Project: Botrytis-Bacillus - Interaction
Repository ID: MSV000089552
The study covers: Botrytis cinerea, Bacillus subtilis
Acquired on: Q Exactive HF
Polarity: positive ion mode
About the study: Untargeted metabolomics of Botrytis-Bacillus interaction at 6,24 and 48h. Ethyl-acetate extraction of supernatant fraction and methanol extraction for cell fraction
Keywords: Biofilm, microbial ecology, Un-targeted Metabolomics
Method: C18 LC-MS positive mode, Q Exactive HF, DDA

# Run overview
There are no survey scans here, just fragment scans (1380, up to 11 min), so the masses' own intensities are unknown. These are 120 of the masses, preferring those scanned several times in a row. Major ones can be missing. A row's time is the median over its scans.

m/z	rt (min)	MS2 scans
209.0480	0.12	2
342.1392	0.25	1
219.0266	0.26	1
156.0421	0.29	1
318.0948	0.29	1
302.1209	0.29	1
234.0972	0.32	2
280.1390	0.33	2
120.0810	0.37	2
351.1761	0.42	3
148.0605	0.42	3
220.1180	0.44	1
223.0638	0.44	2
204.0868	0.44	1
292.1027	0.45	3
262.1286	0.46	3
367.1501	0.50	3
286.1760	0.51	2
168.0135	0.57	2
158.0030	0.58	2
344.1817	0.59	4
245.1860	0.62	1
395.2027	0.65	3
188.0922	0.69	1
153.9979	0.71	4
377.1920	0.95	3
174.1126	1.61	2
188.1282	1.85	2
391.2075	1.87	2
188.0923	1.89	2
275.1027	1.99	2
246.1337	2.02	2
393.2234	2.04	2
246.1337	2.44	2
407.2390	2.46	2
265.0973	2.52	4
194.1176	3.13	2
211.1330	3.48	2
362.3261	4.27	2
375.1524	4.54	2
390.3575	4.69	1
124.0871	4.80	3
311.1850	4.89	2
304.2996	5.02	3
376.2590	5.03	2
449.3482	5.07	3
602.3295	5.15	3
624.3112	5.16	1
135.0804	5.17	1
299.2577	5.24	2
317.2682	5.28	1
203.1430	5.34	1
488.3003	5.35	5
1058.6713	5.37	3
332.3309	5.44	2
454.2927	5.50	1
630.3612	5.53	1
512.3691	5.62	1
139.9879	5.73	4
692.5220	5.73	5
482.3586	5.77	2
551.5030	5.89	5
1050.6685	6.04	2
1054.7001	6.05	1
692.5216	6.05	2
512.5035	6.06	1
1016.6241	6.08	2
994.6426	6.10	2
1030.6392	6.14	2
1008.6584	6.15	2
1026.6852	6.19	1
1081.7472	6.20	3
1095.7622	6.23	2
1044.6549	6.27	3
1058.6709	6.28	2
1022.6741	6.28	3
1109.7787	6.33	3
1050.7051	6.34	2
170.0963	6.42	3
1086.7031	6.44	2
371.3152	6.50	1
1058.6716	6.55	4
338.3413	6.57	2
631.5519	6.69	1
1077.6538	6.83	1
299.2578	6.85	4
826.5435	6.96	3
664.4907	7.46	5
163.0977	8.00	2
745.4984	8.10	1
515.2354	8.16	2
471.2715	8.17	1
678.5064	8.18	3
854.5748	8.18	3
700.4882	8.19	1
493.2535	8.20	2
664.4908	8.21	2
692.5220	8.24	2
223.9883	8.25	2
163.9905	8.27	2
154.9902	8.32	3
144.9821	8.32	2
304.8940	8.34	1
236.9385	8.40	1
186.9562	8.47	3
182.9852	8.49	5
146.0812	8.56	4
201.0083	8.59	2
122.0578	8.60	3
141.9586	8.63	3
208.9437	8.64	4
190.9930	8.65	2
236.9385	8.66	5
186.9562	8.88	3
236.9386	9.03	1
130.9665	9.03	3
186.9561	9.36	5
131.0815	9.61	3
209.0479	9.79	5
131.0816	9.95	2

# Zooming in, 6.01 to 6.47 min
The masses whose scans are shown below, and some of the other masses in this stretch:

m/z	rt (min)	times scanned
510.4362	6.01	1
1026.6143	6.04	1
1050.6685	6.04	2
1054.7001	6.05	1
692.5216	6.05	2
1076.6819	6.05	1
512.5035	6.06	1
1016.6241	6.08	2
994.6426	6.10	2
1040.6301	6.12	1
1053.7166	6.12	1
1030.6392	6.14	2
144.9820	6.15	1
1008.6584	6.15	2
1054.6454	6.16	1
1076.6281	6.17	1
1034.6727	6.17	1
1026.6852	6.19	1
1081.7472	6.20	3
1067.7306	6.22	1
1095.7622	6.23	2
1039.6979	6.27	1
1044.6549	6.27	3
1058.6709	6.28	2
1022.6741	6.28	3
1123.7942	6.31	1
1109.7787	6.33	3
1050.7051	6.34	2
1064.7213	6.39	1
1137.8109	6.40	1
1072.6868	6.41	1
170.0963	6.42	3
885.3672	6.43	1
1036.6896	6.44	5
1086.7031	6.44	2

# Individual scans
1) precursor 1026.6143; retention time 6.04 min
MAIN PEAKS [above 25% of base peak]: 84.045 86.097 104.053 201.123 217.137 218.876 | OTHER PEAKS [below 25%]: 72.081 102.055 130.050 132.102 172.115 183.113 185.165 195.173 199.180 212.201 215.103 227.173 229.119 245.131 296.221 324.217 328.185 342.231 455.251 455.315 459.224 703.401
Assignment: Ion C50H88N7O13S+, likely [M+H]+ of C50H87N7O13S; structure open. Estimated probability 0.82.
Assigned peaks:
  72.081 = C4H10N+
  84.045 = C4H6NO+
  86.097 = C5H12N+
  102.055 = C4H8NO2+
  104.053 = C4H10NS+
  130.050 = C5H8NO3+
  132.102 = C6H14NO2+
  172.115 = C9H18NS+
  183.113 = C9H15N2O2+
  185.165 = C10H21N2O+
  201.123 = C9H17N2O3+
  212.201 = C13H26NO+
  215.103 = C9H15N2O4+
  217.137 = C10H21N2OS+
  229.119 = C10H17N2O4+
  245.131 = C11H21N2O2S+
  296.221 = C13H26N7O+
  328.185 = C19H26N3S+

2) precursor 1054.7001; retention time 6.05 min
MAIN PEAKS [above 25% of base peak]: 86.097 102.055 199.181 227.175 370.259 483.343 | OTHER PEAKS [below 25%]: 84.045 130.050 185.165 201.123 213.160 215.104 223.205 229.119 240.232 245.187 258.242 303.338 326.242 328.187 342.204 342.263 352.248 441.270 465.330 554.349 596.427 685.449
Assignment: Tentatively CCC(C)CCCCCCCCC(O)CC(=O)NC(CCC(=O)O)C(=O)NC(CC(C)C)C(=O)NC(CC(C)C)C(=O)NC(C(=O)NC(CC(=O)O)C(=O)NC(CC(C)C)C(=O)NC(CC(C)C)C(=O)O)C(C)C or a related isomer (C53H95N7O14, [M+H]+). Estimated probability 0.52. Class: Carboxylic acids and derivatives.
Assigned peaks:
  84.045 = C4H6NO+
  86.097 = C5H12N+
  102.055 = C4H8NO2+
  185.165 = C10H21N2O+
  199.181 = C11H23N2O+
  201.123 = C9H17N2O3+
  227.175 = C12H23N2O2+
  229.119 = C10H17N2O4+
  240.232 = C15H30NO+
  245.187 = C12H25N2O3+
  328.187 = C15H26N3O5+
  370.259 = C20H36NO5+
  483.343 = C26H47N2O6+
  596.427 = C32H58N3O7+
Chance of each structure for C53H95N7O14 [M+H]+:
  0.19 CCC(C)CCCCCCCCC(O)CC(=O)NC(CCC(=O)O)C(=O)NC(CC(C)C)C(=O)NC(CC(C)C)C(=O)NC(C(=O)NC(CC(=O)O)C(=O)NC(CC(C)C)C(=O)NC(CC(C)C)C(=O)O)C(C)C
  0.12 CC(C)CCCCCCCCCC(O)CC(=O)NC(CCC(=O)O)C(=O)NC(CC(C)C)C(=O)NC(CC(C)C)C(=O)NC(C(=O)NC(CC(=O)O)C(=O)NC(CC(C)C)C(=O)NC(CC(C)C)C(=O)O)C(C)C
  0.05 Gageostatin B, CCC(C)CC(C)CCCCCC(O)CC(=O)NC(CCC(=O)O)C(=O)NC(CC(C)C)C(=O)NC(CC(C)C)C(=O)NC(C(=O)NC(CC(=O)O)C(=O)NC(CC(C)C)C(=O)NC(CC(C)C)C(=O)O)C(C)C
  0.64 none of these

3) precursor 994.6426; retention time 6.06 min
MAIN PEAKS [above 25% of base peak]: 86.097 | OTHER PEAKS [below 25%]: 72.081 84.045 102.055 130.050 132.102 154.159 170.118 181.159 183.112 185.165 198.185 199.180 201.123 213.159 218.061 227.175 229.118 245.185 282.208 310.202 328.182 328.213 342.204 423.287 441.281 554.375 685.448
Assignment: Ion C50H88N7O13+, likely [M+H]+ of C50H87N7O13; structure open. Estimated probability 0.96. Class: Peptidomimetics.
Assigned peaks:
  72.081 = C4H10N+
  84.045 = C4H6NO+
  86.097 = C5H12N+
  102.055 = C4H8NO2+
  130.050 = C5H8NO3+
  132.102 = C6H14NO2+
  154.159 = C10H20N+
  170.118 = C9H16NO2+
  181.159 = C12H21O+
  183.112 = C9H15N2O2+
  185.165 = C10H21N2O+
  198.185 = C12H24NO+
  199.180 = C11H23N2O+
  201.123 = C9H17N2O3+
  213.159 = C11H21N2O2+
  227.175 = C12H23N2O2+
  229.118 = C10H17N2O4+
  310.202 = C17H28NO4+
  554.375 = C24H52N5O9+
Chance of each structure for C50H87N7O13 [M+H]+:
  0.23 CCCCCCCCCC1CC(=O)NC(CCC(=O)O)C(=O)NC(CC(C)C)C(=O)NC(CC(C)C)C(=O)NC(C(C)C)C(=O)NC(CC(=O)O)C(=O)NC(CC(C)C)C(=O)NC(CC(C)C)C(=O)O1
  0.20 Lipopeptide NO, CC(C)CCCCCCC1CC(=O)NC(CCC(=O)O)C(=O)NC(CC(C)C)C(=O)NC(CC(C)C)C(=O)NC(C(C)C)C(=O)NC(CC(=O)O)C(=O)NC(CC(C)C)C(=O)NC(CC(C)C)C(=O)O1
  0.57 none of these

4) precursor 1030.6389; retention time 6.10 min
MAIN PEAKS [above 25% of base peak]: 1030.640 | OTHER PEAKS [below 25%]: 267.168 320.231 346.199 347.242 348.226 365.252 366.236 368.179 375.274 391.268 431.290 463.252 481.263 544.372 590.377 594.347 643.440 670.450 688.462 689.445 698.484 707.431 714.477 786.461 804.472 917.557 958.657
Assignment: Ion C51H89N7NaO13+, likely [M+Na]+ of C51H89N7O13; structure open. Estimated probability 0.99.
Assigned peaks:
  917.557 = C45H78N6NaO12+
  1030.640 = C51H89N7NaO13+ (precursor)
Chance of each structure for C51H89N7O13 [M+Na]+:
  0.17 Surfactin A, CC(C)CCCCCCCC1CC(=O)NC(CCC(=O)O)C(=O)NC(CC(C)C)C(=O)NC(CC(C)C)C(=O)NC(C(C)C)C(=O)NC(CC(=O)O)C(=O)NC(CC(C)C)C(=O)NC(CC(C)C)C(=O)O1
  0.08 CCC(C)C1NC(=O)C(CC(C)C)NC(=O)C(CC(=O)O)NC(=O)C(C(C)C)NC(=O)C(CC(C)C)NC(=O)C(CC(C)C)NC(=O)C(CCC(=O)O)NC(=O)CC(CCCCCCCC(C)C)OC1=O
  0.08 CCC(C)CCCCCCC1CC(=O)NC(CCC(=O)O)C(=O)NC(CC(C)C)C(=O)NC(CC(C)C)C(=O)NC(C(C)C)C(=O)NC(CC(=O)O)C(=O)NC(CC(C)C)C(=O)NC(CC(C)C)C(=O)O1
  0.06 CCC(C)CCCCCCC1CC(=O)NC(CCC(=O)O)C(=O)NC(CC(C)C)C(=O)NC(CC(C)C)C(=O)NC(C(C)C)C(=O)NC(CC(=O)O)C(=O)NC(CC(C)C)C(=O)NC(C(C)CC)C(=O)O1
  0.03 Gageostatin C, CCC(C)CC(C)CCCC=CC(=O)NC(CCC(=O)O)C(=O)NC(CC(C)C)C(=O)NC(CC(C)C)C(=O)NC(C(=O)NC(CC(=O)O)C(=O)NC(CC(C)C)C(=O)NC(CC(C)C)C(=O)O)C(C)C
  0.58 none of these

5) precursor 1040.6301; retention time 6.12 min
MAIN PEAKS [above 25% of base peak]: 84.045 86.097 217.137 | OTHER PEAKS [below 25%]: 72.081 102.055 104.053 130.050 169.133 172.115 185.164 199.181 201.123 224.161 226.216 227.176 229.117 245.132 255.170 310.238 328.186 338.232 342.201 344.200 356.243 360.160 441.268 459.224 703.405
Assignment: By mass alone: 130.050 C5H8NO3+, 102.055 C4H8NO2+, 86.097 C5H12N+, 84.045 C4H6NO+, 72.081 C4H10N+. Commonly read as 86.097 (leucine or isoleucine immonium), 84.045 (glutamate or glutamine fragment), though other structures fit. Formula: undetermined. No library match.

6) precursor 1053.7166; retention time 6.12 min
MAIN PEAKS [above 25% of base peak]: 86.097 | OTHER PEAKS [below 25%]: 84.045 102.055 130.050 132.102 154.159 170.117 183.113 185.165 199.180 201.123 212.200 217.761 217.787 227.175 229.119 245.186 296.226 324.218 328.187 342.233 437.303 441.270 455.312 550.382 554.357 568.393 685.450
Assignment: Tentatively CCCCCCCCCCCCC1CC(=O)NC(CCC(=O)O)C(=O)NC(CC(C)C)C(=O)NC(CC(C)C)C(=O)NC(C(C)C)C(=O)NC(CC(=O)O)C(=O)NC(CC(C)C)C(=O)NC(CC(C)C)C(=O)O1 or a related isomer (C53H93N7O13, [M+NH4]+). Estimated probability 0.52. Class: Peptidomimetics.
Assigned peaks:
  84.045 = C4H6NO+
  86.097 = C5H12N+
  102.055 = C4H8NO2+
  130.050 = C5H8NO3+
  132.102 = C6H14NO2+
  154.159 = C10H20N+
  170.117 = C9H16NO2+
  183.113 = C9H15N2O2+
  185.165 = C10H21N2O+
  199.180 = C11H23N2O+
  201.123 = C9H17N2O3+
  212.200 = C13H26NO+
  227.175 = C12H23N2O2+
  229.119 = C10H17N2O4+
  245.186 = C12H25N2O3+
  328.187 = C15H26N3O5+
  441.270 = C20H41O10+
  455.312 = C24H43N2O6+

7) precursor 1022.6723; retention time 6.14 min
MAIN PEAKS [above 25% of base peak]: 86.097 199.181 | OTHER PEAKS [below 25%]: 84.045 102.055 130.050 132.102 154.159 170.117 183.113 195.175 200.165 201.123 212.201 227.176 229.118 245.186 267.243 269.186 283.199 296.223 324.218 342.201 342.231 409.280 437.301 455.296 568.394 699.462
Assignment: Ion C52H92N7O13+, likely [M+H]+ of C52H91N7O13; structure open. Estimated probability 0.87. Class: Peptidomimetics. This scan alone may not settle the call.
Assigned peaks:
  84.045 = C4H6NO+
  86.097 = C5H12N+
  102.055 = C4H8NO2+
  130.050 = C5H8NO3+
  154.159 = C10H20N+
  170.117 = C9H16NO2+
  183.113 = C9H15N2O2+
  199.181 = C11H23N2O+
  201.123 = C9H17N2O3+
  212.201 = C13H26NO+
  227.176 = C12H23N2O2+
  229.118 = C10H17N2O4+
  245.186 = C12H25N2O3+
  699.462 = C33H67N2O13+
Chance of each structure for C52H91N7O13 [M+H]+:
  0.28 Surfactin B, CC(C)CCCCCCCCC1CC(=O)NC(CCC(=O)O)C(=O)NC(CC(C)C)C(=O)NC(CC(C)C)C(=O)NC(C(C)C)C(=O)NC(CC(=O)O)C(=O)NC(CC(C)C)C(=O)NC(CC(C)C)C(=O)O1
  0.10 CCC(C)CCCCCCCC1CC(=O)NC(CCC(=O)O)C(=O)NC(CC(C)C)C(=O)NC(CC(C)C)C(=O)NC(C(C)C)C(=O)NC(CC(=O)O)C(=O)NC(CC(C)C)C(=O)NC(CC(C)C)C(=O)O1
  0.09 CCC(C)C1NC(=O)C(CC(C)C)NC(=O)C(CC(=O)O)NC(=O)C(C(C)C)NC(=O)C(CC(C)C)NC(=O)C(CC(C)C)NC(=O)C(CCC(=O)O)NC(=O)CC(CCCCCCCCC(C)C)OC1=O
  0.08 Surfactin, CCCCCCCCCCCC1CC(=O)NC(CCC(=O)O)C(=O)NC(CC(C)C)C(=O)NC(CC(C)C)C(=O)NC(C(C)C)C(=O)NC(CC(=O)O)C(=O)NC(CC(C)C)C(=O)NC(CC(C)C)C(=O)O1
  0.45 none of these

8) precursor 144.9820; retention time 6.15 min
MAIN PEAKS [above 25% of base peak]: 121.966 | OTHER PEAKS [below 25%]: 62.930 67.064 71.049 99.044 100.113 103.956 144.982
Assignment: Likely inorganic or metal-containing ion. Estimated probability 0.80.

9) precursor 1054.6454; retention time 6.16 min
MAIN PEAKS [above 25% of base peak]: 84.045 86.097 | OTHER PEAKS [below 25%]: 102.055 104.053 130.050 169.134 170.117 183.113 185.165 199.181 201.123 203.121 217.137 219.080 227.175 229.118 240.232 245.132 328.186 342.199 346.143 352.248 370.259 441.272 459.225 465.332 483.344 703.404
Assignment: By mass alone: 130.050 C5H8NO3+, 102.055 C4H8NO2+, 86.097 C5H12N+, 84.045 C4H6NO+. Commonly read as 86.097 (leucine or isoleucine immonium), 84.045 (glutamate or glutamine fragment), though other structures fit. Formula: undetermined. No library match.

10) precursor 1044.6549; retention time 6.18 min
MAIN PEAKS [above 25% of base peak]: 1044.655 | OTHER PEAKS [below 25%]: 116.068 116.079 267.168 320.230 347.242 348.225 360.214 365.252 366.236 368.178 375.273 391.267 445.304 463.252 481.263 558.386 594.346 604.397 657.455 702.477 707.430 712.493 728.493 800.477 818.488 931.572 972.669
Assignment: Elutes with scan 7, and the two masses fit one molecule, C52H91N7O13, as [M+H]+ there and [M+Na]+ here. Neutral formula C52H91N7O13 ([M+Na]+); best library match Surfactin B, SMILES CC(C)CCCCCCCCC1CC(=O)NC(CCC(=O)O)C(=O)NC(CC(C)C)C(=O)NC(CC(C)C)C(=O)NC(C(C)C)C(=O)NC(CC(=O)O)C(=O)NC(CC(C)C)C(=O)NC(CC(C)C)C(=O)O1. The spectrum does not place double bonds or branches. Compound class: Peptidomimetics.
Assigned peaks:
  931.572 = C46H80N6NaO12+
  1044.655 = C52H91N7NaO13+ (precursor)

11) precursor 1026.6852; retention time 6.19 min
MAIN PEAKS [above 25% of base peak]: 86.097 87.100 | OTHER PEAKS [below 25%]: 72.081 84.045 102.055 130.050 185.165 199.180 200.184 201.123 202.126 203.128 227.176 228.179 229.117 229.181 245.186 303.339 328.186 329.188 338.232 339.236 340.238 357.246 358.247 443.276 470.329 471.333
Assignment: By mass alone: 130.050 C5H8NO3+, 102.055 C4H8NO2+, 86.097 C5H12N+, 84.045 C4H6NO+, 72.081 C4H10N+. Commonly read as 86.097 (leucine or isoleucine immonium), 84.045 (glutamate or glutamine fragment), though other structures fit. Formula: undetermined. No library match.

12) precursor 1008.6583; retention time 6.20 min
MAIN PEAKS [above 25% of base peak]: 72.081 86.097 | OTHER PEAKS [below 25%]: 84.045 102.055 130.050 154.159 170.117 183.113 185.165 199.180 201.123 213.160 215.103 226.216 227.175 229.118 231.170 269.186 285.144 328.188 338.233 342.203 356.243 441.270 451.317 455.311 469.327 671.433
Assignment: Elutes with scan 4, and the two masses fit one molecule, C51H89N7O13, as [M+Na]+ there and [M+H]+ here. That would make the ion C51H90N7O13+.
Assigned peaks:
  72.081 = C4H10N+
  84.045 = C4H6NO+
  86.097 = C5H12N+
  102.055 = C4H8NO2+
  130.050 = C5H8NO3+
  170.117 = C9H16NO2+
  183.113 = C9H15N2O2+
  185.165 = C10H21N2O+
  199.180 = C11H23N2O+
  201.123 = C9H17N2O3+
  213.160 = C11H21N2O2+
  226.216 = C14H28NO+
  227.175 = C12H23N2O2+
  229.118 = C10H17N2O4+
  231.170 = C11H23N2O3+
  338.233 = C19H32NO4+
  451.317 = C25H43N2O5+
  469.327 = C25H45N2O6+
Chance of each structure for C51H89N7O13 [M+H]+:
  0.27 CC(C)CCCCCCCCC1CC(=O)NC(CCC(=O)O)C(=O)NC(CC(C)C)C(=O)NC(CC(C)C)C(=O)NC(C(C)C)C(=O)NC(CC(=O)O)C(=O)NC(CC(C)C)C(=O)NC(C(C)C)C(=O)O1
  0.05 CCCCCCCCCCCC1CC(=O)NC(CCC(=O)O)C(=O)NC(CC(C)C)C(=O)NC(CC(C)C)C(=O)NC(C(C)C)C(=O)NC(CC(=O)O)C(=O)NC(CC(C)C)C(=O)NC(C(C)C)C(=O)O1 (in silico)
  0.04 CCC(C)CCCCCCCC1CC(=O)NC(CCC(=O)O)C(=O)NC(CC(C)C)C(=O)NC(CC(C)C)C(=O)NC(C(C)C)C(=O)NC(CC(=O)O)C(=O)NC(CC(C)C)C(=O)NC(C(C)C)C(=O)O1
  0.64 none of these

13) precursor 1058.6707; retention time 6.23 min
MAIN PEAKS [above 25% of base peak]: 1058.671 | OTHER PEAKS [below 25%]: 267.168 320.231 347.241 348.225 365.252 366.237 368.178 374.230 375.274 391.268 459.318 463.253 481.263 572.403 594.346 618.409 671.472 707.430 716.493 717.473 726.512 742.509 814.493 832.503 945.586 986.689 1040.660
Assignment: Ion C53H93N7NaO13+, likely [M+Na]+ of C53H93N7O13; structure open. Estimated probability 0.99. Class: Peptidomimetics.
Assigned peaks:
  267.168 = C12H24N2NaO3+
  347.241 = C14H31N6O4+
  368.178 = C12H26N5O8+
  1040.660 = C53H91N7NaO12+ (loss of H2O)
  1058.671 = C53H93N7NaO13+ (precursor)

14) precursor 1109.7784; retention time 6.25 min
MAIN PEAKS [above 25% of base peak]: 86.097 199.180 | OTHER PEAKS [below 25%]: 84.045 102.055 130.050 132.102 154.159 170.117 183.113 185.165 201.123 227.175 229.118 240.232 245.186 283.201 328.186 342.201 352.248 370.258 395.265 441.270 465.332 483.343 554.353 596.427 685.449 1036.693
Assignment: Ion C57H105N8O13+, likely [M+NH4]+ of C57H101N7O13; structure open. Estimated probability 0.89. Class: Peptidomimetics.
Assigned peaks:
  84.045 = C4H6NO+
  86.097 = C5H12N+
  102.055 = C4H8NO2+
  130.050 = C5H8NO3+
  132.102 = C6H14NO2+
  154.159 = C10H20N+
  170.117 = C9H16NO2+
  183.113 = C9H15N2O2+
  185.165 = C10H21N2O+
  199.180 = C11H23N2O+
  201.123 = C9H17N2O3+
  227.175 = C12H23N2O2+
  229.118 = C10H17N2O4+
  240.232 = C15H30NO+
  245.186 = C12H25N2O3+
  328.186 = C15H26N3O5+
  352.248 = C20H34NO4+
  370.258 = C20H36NO5+
  1036.693 = C53H94N7O13+ (loss of C4H11N)

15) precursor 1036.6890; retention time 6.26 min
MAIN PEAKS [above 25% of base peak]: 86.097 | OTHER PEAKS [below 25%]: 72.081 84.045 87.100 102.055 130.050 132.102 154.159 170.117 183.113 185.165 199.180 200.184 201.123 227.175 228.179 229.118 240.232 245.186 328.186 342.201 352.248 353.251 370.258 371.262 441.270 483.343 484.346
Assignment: Ion C53H94N7O13+, likely [M+H]+ of C53H93N7O13; structure open. Estimated probability 0.98. Class: Peptidomimetics.
Assigned peaks:
  72.081 = C4H10N+
  84.045 = C4H6NO+
  86.097 = C5H12N+
  102.055 = C4H8NO2+
  130.050 = C5H8NO3+
  132.102 = C6H14NO2+
  154.159 = C10H20N+
  170.117 = C9H16NO2+
  183.113 = C9H15N2O2+
  185.165 = C10H21N2O+
  199.180 = C11H23N2O+
  201.123 = C9H17N2O3+
  227.175 = C12H23N2O2+
  229.118 = C10H17N2O4+
  240.232 = C15H30NO+
  245.186 = C12H25N2O3+
  328.186 = C15H26N3O5+
  352.248 = C20H34NO4+
  353.251 = C13H33N6O5+
  371.262 = C13H35N6O6+
  483.343 = C26H47N2O6+

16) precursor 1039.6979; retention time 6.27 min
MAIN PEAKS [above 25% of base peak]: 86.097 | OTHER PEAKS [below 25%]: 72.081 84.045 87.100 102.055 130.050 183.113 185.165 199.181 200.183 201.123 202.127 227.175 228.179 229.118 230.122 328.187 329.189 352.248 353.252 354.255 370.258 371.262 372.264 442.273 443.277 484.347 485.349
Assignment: Elutes with scan 10, and together they fit one molecule, C52H91N7O13, as [M+Na]+ there and [M+NH4]+ here. [M+NH4]+ of C52H91N7O13: Surfactin B, CC(C)CCCCCCCCC1CC(=O)NC(CCC(=O)O)C(=O)NC(CC(C)C)C(=O)NC(CC(C)C)C(=O)NC(C(C)C)C(=O)NC(CC(=O)O)C(=O)NC(CC(C)C)C(=O)NC(CC(C)C)C(=O)O1, or an isomer much like it. Estimated probability 0.92. Class: Peptidomimetics. This scan alone may not settle the call.
Assigned peaks:
  72.081 = C4H10N+
  84.045 = C4H6NO+
  86.097 = C5H12N+
  102.055 = C4H8NO2+
  130.050 = C5H8NO3+
  183.113 = C9H15N2O2+
  185.165 = C10H21N2O+
  199.181 = C11H23N2O+
  201.123 = C9H17N2O3+
  227.175 = C12H23N2O2+
  229.118 = C10H17N2O4+
  328.187 = C15H26N3O5+
  329.189 = C8H25N8O6+
  352.248 = C20H34NO4+
  353.252 = C13H33N6O5+
  354.255 = C22H32N3O+
  370.258 = C20H36NO5+
  371.262 = C13H35N6O6+
  372.264 = C22H34N3O2+
Chance of each structure for C52H91N7O13 [M+NH4]+:
  0.16 Surfactin B, CC(C)CCCCCCCCC1CC(=O)NC(CCC(=O)O)C(=O)NC(CC(C)C)C(=O)NC(CC(C)C)C(=O)NC(C(C)C)C(=O)NC(CC(=O)O)C(=O)NC(CC(C)C)C(=O)NC(CC(C)C)C(=O)O1
  0.08 Surfactin, CCCCCCCCCCCC1CC(=O)NC(CCC(=O)O)C(=O)NC(CC(C)C)C(=O)NC(CC(C)C)C(=O)NC(C(C)C)C(=O)NC(CC(=O)O)C(=O)NC(CC(C)C)C(=O)NC(CC(C)C)C(=O)O1
  0.06 CCC(C)C1NC(=O)C(CC(C)C)NC(=O)C(CC(=O)O)NC(=O)C(C(C)C)NC(=O)C(CC(C)C)NC(=O)C(CC(C)C)NC(=O)C(CCC(=O)O)NC(=O)CC(CCCCCCCCC(C)C)OC1=O
  0.03 CCC(C)CCCCCCCC1CC(=O)NC(CCC(=O)O)C(=O)NC(CC(C)C)C(=O)NC(CC(C)C)C(=O)NC(C(C)C)C(=O)NC(CC(=O)O)C(=O)NC(CC(C)C)C(=O)NC(CC(C)C)C(=O)O1
  0.67 none of these

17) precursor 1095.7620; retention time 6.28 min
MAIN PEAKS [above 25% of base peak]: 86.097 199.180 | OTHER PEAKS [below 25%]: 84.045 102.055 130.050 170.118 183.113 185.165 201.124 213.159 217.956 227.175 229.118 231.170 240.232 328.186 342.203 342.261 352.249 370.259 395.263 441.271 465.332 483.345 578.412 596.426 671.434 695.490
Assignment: Ion formula probably C56H103N8O13+. Estimated probability 0.53.
Assigned peaks:
  84.045 = C4H6NO+
  86.097 = C5H12N+
  102.055 = C4H8NO2+
  130.050 = C5H8NO3+
  170.118 = C9H16NO2+
  183.113 = C9H15N2O2+
  185.165 = C10H21N2O+
  199.180 = C11H23N2O+
  201.124 = C9H17N2O3+
  227.175 = C12H23N2O2+
  229.118 = C10H17N2O4+
  240.232 = C15H30NO+
  342.261 = C15H32N7O2+
  352.249 = C20H34NO4+
  370.259 = C20H36NO5+

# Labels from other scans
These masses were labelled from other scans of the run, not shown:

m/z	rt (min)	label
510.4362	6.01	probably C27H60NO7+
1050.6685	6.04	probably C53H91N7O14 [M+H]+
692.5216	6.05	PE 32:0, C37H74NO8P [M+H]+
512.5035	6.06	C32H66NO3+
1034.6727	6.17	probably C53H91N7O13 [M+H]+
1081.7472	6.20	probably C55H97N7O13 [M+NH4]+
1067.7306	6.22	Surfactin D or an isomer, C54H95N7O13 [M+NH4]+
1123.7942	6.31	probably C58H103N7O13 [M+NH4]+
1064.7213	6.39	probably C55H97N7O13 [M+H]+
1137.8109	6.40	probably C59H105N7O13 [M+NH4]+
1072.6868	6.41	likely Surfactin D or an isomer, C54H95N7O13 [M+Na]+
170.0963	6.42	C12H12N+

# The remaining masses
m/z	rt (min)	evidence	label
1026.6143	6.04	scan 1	probably C50H87N7O13S [M+H]+
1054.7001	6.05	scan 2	tentatively CCC(C)CCCCCCCCC(O)CC(=O)NC(CCC(=O)O)C(=O)NC(CC(C)C)C(=O)NC(CC(C)C)C(=O)NC(C(=O)NC(CC(=O)O)C(=O)NC(CC(C)C)C(=O)NC(CC(C)C)C(=O)O)C(C)C or an isomer, C53H95N7O14 [M+H]+
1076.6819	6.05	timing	probably [M+Na]+ of the molecule that gives 1054.7001 (C53H95N7O14)
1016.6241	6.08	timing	probably [M+Na]+ of the molecule that gives 994.6426 (C50H87N7O13)
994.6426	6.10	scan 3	probably C50H87N7O13 [M+H]+
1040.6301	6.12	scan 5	unknown
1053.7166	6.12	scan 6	tentatively CCCCCCCCCCCCC1CC(=O)NC(CCC(=O)O)C(=O)NC(CC(C)C)C(=O)NC(CC(C)C)C(=O)NC(C(C)C)C(=O)NC(CC(=O)O)C(=O)NC(CC(C)C)C(=O)NC(CC(C)C)C(=O)O1 or an isomer, C53H93N7O13 [M+NH4]+
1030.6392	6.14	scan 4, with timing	probably [M+Na]+ of the molecule that gives 1008.6584 (C51H89N7O13)
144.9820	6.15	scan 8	probably an inorganic or metal-containing ion
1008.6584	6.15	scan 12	probably C51H89N7O13 [M+H]+
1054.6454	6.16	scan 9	unknown
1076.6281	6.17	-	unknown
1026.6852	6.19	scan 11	unknown
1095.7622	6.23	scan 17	tentatively C56H103N8O13+
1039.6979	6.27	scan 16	likely Surfactin B or an isomer, C52H91N7O13 [M+NH4]+
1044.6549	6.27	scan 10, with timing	probably [M+Na]+ of the molecule that gives 1039.6979 (likely Surfactin B or an isomer)
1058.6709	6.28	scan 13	probably C53H93N7O13 [M+Na]+
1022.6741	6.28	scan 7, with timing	probably [M+H]+ of the molecule that gives 1039.6979 (likely Surfactin B or an isomer)
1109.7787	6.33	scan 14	probably C57H101N7O13 [M+NH4]+
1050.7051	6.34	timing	probably [M+H]+ of the molecule that gives 1072.6868 (likely Surfactin D or an isomer)
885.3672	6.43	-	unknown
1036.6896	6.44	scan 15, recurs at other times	probably C53H93N7O13 [M+H]+ (perhaps background, or a peak's tail)
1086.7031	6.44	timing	probably [M+Na]+ of the molecule that gives 1064.7213 (C55H97N7O13)

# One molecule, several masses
- At 6.05 min, 2 masses probably come from one molecule, tentatively CCC(C)CCCCCCCCC(O)CC(=O)NC(CCC(=O)O)C(=O)NC(CC(C)C)C(=O)NC(CC(C)C)C(=O)NC(C(=O)NC(CC(=O)O)C(=O)NC(CC(C)C)C(=O)NC(CC(C)C)C(=O)O)C(C)C or an isomer (C53H95N7O14): 1054.7001 [M+H]+ and 1076.6819 [M+Na]+.
- At 6.10 min, 2 masses probably come from one molecule, C50H87N7O13: 994.6426 [M+H]+ and 1016.6241 [M+Na]+.
- At 6.15 min, 2 masses probably come from one molecule, C51H89N7O13: 1008.6584 [M+H]+ and 1030.6392 [M+Na]+.
- At 6.27 min, 3 masses probably come from one molecule, likely Surfactin B or an isomer (C52H91N7O13): 1039.6979 [M+NH4]+, 1022.6741 [M+H]+ and 1044.6549 [M+Na]+.
- At 6.39 min, 2 masses probably come from one molecule, C55H97N7O13: 1064.7213 [M+H]+ and 1086.7031 [M+Na]+.
- At 6.41 min, 2 masses probably come from one molecule, likely Surfactin D or an isomer (C54H95N7O13): 1072.6868 [M+Na]+ and 1050.7051 [M+H]+.